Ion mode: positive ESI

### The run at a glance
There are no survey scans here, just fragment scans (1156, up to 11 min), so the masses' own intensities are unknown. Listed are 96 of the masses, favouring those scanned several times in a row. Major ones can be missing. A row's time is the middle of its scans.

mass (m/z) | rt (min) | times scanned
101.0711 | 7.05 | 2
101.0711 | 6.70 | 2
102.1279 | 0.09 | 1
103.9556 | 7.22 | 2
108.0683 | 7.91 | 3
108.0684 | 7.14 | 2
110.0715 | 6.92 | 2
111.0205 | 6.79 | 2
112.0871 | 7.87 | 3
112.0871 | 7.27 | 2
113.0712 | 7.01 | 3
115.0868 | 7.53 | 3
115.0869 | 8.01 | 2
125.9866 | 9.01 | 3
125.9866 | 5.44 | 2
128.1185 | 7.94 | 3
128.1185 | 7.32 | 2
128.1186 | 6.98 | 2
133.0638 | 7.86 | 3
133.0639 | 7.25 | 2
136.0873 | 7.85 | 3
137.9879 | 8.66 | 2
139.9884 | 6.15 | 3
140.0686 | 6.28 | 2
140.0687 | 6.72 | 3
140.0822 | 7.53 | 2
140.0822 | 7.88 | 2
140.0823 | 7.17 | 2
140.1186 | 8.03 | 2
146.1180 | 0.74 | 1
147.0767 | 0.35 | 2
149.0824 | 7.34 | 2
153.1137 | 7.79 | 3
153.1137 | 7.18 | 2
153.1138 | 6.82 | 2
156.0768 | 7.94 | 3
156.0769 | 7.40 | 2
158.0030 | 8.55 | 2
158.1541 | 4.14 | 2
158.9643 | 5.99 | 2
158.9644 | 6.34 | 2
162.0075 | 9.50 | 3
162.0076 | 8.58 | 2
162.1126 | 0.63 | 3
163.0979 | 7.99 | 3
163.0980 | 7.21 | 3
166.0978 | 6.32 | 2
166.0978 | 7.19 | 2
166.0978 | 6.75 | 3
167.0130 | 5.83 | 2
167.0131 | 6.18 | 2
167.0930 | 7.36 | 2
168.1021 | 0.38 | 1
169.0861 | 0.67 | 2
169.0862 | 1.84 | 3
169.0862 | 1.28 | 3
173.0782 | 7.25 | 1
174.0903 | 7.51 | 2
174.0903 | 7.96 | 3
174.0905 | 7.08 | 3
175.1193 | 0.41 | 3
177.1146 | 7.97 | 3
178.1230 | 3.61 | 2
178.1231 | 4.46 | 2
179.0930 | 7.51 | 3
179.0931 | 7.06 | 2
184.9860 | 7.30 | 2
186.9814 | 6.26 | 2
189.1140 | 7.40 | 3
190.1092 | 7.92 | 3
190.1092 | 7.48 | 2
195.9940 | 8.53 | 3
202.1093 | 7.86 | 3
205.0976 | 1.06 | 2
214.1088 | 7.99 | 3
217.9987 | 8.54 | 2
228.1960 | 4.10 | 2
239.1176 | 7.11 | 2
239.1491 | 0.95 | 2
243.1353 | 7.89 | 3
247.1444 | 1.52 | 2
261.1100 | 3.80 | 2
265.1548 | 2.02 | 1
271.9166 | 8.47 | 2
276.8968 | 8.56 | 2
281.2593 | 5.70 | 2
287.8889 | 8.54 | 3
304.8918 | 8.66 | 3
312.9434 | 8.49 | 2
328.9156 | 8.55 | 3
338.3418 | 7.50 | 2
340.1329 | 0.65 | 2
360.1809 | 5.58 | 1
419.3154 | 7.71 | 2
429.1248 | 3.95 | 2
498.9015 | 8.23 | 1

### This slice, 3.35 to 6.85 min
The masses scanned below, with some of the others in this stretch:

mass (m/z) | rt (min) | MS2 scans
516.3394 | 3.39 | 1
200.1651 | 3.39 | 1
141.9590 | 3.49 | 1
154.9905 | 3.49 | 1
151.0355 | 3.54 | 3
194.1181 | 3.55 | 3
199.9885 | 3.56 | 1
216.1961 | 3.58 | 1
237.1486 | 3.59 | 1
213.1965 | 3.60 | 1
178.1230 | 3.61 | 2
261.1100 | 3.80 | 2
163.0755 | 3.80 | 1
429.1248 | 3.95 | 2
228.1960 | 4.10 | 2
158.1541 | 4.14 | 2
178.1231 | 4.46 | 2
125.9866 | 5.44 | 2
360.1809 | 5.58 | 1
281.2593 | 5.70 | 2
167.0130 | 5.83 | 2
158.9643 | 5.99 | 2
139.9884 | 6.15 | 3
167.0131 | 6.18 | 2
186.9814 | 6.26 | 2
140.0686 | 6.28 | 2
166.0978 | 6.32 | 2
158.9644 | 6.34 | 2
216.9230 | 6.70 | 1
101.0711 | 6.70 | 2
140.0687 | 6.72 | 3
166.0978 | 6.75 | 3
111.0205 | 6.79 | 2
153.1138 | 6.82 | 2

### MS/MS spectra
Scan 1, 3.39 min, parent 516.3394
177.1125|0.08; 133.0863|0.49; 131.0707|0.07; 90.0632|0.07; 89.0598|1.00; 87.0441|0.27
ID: Ion formula probably C23H50NO11+.
Fragment ions: m/z 177.1125 C8H17O4+; m/z 133.0863 C6H13O3+; m/z 131.0707 C6H11O3+; m/z 89.0598 C4H9O2+; m/z 87.0441 C4H7O2+
Possible structures for C23H46O11 [M+NH4]+ (probability): C=CCOCCOCCOCCOCCOCCOCCOCCOCCOCCOCCO 0.15; C=C(C)OCCOCCOCCOCCOCCOCCOCCOCCOCCOCCO (in silico) 0.07; other 0.78

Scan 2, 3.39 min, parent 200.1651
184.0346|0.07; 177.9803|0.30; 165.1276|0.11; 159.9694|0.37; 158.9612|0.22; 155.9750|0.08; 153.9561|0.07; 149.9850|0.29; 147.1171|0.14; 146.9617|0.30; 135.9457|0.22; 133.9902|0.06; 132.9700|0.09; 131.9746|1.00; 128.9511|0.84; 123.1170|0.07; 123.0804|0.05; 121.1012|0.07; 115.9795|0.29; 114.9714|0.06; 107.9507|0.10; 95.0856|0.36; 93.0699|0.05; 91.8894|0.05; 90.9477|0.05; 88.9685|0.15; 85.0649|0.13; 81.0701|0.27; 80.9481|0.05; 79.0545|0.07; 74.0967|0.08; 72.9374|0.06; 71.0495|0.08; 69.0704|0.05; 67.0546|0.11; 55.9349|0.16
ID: Likely formula C11H18O2 ([M+NH4]+, ion C11H22NO2+). Some main peaks are unassigned, so the spectrum may be mixed.

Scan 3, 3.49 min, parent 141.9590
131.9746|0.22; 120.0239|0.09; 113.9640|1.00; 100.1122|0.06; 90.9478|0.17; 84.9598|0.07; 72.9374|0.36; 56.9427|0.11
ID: Likely inorganic or metal-containing ion.

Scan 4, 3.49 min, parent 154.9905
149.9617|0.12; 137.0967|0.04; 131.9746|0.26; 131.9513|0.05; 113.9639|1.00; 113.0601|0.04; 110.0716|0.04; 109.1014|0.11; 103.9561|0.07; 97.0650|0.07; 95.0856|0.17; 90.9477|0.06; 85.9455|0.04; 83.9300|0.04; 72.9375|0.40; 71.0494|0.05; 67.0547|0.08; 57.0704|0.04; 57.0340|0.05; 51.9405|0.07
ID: Likely inorganic or metal-containing ion.

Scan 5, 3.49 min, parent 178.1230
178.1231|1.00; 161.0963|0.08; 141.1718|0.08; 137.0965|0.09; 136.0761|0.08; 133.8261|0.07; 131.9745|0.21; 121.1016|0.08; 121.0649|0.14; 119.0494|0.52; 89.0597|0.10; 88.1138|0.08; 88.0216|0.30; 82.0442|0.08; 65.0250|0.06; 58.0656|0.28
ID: Likely formula C11H15NO ([M+H]+, ion C11H16NO+).
Fragment ions: m/z 178.1231 C11H16NO+ (precursor); m/z 161.0963 C11H13O+; m/z 137.0965 C9H13O+; m/z 136.0761 C8H10NO+; m/z 121.1016 C9H13+; m/z 121.0649 C8H9O+; m/z 119.0494 C8H7O+; m/z 58.0656 C3H8N+

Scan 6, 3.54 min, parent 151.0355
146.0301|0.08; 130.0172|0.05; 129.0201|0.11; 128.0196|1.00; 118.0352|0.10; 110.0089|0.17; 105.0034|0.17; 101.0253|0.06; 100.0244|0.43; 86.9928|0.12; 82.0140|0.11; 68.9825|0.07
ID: Probably not a sample metabolite as such: magnesium adduct ion, MgC5H7N2O2+.

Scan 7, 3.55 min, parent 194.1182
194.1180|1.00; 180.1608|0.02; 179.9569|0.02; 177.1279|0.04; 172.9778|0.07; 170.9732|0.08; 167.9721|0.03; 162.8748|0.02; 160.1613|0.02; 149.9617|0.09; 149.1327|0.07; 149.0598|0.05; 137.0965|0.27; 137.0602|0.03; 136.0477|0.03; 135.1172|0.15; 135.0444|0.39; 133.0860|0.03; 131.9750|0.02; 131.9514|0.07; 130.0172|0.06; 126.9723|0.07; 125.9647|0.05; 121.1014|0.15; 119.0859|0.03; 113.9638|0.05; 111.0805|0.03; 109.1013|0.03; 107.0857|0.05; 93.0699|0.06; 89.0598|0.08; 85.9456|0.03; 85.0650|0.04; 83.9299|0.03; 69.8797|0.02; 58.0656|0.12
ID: Likely formula C11H15NO2 ([M+H]+, ion C11H16NO2+).
Fragment ions: m/z 194.1180 C11H16NO2+ (precursor); m/z 149.0598 C9H9O2+; m/z 137.0965 C9H13O+; m/z 137.0602 C8H9O2+; m/z 135.1172 C10H15+; m/z 135.0444 C8H7O2+; m/z 121.1014 C9H13+; m/z 119.0859 C9H11+; m/z 111.0805 C7H11O+; m/z 109.1013 C8H13+; m/z 107.0857 C8H11+; m/z 93.0699 C7H9+; m/z 85.0650 C5H9O+; m/z 58.0656 C3H8N+

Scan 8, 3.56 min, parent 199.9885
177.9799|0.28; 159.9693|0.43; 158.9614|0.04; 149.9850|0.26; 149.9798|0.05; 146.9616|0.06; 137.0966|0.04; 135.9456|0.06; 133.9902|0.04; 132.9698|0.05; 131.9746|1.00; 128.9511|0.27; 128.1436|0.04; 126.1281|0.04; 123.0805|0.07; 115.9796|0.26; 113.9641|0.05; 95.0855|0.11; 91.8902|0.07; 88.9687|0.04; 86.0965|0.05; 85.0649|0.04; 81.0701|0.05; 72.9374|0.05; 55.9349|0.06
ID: Likely inorganic or metal-containing ion.

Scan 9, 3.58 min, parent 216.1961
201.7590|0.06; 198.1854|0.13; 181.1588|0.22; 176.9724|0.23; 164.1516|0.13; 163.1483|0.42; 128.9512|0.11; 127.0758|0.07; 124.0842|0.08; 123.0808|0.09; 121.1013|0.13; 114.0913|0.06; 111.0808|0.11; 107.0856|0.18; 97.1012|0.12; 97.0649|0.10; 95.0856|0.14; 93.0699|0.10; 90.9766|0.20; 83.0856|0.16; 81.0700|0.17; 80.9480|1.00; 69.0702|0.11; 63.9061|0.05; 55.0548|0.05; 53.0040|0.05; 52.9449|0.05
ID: Composition C12H26NO2+; not identified further.
Fragment ions: m/z 198.1854 C12H24NO+; m/z 181.1588 C12H21O+; m/z 163.1483 C12H19+; m/z 121.1013 C9H13+; m/z 111.0808 C7H11O+; m/z 107.0856 C8H11+; m/z 97.1012 C7H13+; m/z 97.0649 C6H9O+; m/z 95.0856 C7H11+; m/z 93.0699 C7H9+; m/z 83.0856 C6H11+; m/z 81.0700 C6H9+; m/z 69.0702 C5H9+; m/z 55.0548 C4H7+

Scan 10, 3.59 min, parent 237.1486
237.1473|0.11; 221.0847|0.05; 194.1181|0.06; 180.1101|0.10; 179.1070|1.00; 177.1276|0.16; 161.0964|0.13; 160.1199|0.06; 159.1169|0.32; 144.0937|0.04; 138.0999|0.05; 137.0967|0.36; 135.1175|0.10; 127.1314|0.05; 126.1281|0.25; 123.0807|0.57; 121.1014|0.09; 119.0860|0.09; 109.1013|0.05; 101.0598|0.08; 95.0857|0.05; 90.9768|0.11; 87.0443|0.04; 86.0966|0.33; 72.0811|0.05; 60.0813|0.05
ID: Losses from the precursor: C2H4O2 to 177.1276. Low-mass fragments fit 159.1169 C12H15+, 137.0967 C9H13O+, 135.1175 C10H15+, 126.1281 C8H16N+, 123.0807 C8H11O+, 121.1014 C9H13+, 119.0860 C9H11+, 101.0598 C5H9O2+, 95.0857 C7H11+, 86.0966 C5H12N+, 72.0811 C4H10N+, 60.0813 C3H10N+. Commonly read as 86.0966 (leucine or isoleucine immonium), though other structures fit.

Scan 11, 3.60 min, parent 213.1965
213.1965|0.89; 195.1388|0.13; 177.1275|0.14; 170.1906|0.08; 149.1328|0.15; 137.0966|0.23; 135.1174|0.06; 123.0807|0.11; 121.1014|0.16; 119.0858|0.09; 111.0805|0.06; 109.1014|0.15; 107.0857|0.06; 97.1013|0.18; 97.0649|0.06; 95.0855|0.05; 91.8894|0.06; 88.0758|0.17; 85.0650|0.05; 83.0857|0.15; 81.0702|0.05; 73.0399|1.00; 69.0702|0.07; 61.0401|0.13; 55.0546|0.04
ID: Likely formula C12H24N2O ([M+H]+, ion C12H25N2O+).
Fragment ions: m/z 213.1965 C12H25N2O+ (precursor); m/z 170.1906 C11H24N+; m/z 149.1328 C11H17+; m/z 135.1174 C10H15+; m/z 121.1014 C9H13+; m/z 111.0805 C7H11O+; m/z 109.1014 C8H13+; m/z 107.0857 C8H11+; m/z 97.1013 C7H13+; m/z 97.0649 C6H9O+; m/z 95.0855 C7H11+; m/z 88.0758 C4H10NO+; m/z 85.0650 C5H9O+; m/z 83.0857 C6H11+; m/z 81.0702 C6H9+; m/z 73.0399 C2H5N2O+; m/z 69.0702 C5H9+; m/z 55.0546 C4H7+

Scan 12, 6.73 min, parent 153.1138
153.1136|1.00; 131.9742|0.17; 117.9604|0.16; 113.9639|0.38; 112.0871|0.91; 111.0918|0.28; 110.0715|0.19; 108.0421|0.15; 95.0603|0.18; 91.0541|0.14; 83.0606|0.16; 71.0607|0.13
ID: Ion formula probably C7H13N4+.
Fragment ions: m/z 153.1136 C7H13N4+ (precursor); m/z 112.0871 C5H10N3+; m/z 111.0918 C6H11N2+; m/z 110.0715 C5H8N3+; m/z 95.0603 C5H7N2+; m/z 83.0606 C4H7N2+; m/z 71.0607 C3H7N2+

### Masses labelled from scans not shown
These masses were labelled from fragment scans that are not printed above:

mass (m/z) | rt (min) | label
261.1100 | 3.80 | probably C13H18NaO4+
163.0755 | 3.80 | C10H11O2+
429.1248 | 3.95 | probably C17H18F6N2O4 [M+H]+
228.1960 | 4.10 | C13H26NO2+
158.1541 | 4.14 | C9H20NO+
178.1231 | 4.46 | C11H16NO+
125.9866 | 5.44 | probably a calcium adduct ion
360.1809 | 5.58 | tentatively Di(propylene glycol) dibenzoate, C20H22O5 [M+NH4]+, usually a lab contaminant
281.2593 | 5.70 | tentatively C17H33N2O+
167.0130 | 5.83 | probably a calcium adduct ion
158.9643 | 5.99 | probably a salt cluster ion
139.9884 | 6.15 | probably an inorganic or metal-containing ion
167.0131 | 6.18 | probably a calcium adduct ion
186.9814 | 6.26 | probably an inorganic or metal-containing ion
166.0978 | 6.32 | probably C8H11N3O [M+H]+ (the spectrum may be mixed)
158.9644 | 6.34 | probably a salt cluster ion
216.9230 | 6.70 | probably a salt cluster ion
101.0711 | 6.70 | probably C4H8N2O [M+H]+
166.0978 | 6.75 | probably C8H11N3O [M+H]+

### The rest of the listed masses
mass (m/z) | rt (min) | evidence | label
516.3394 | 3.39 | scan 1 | tentatively C23H50NO11+, in a PEG-type series, so probably a contaminant
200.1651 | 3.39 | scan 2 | probably C11H18O2 [M+NH4]+ (the spectrum may be mixed)
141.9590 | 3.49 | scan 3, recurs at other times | probably an inorganic or metal-containing ion (perhaps background, or a peak's tail)
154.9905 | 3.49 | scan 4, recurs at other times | probably an inorganic or metal-containing ion (perhaps background, or a peak's tail)
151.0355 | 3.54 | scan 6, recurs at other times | probably a magnesium adduct ion (perhaps background, or a peak's tail)
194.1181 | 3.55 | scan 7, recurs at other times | probably C11H15NO2 [M+H]+ (perhaps background, or a peak's tail)
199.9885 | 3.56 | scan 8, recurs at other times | probably an inorganic or metal-containing ion (perhaps background, or a peak's tail)
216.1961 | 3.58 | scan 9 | C12H26NO2+
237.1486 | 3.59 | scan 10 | unassigned
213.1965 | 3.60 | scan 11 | probably C12H24N2O [M+H]+
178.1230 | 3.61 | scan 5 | probably C11H15NO [M+H]+
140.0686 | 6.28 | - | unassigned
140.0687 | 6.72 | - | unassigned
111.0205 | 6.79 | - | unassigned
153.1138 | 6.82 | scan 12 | tentatively C7H13N4+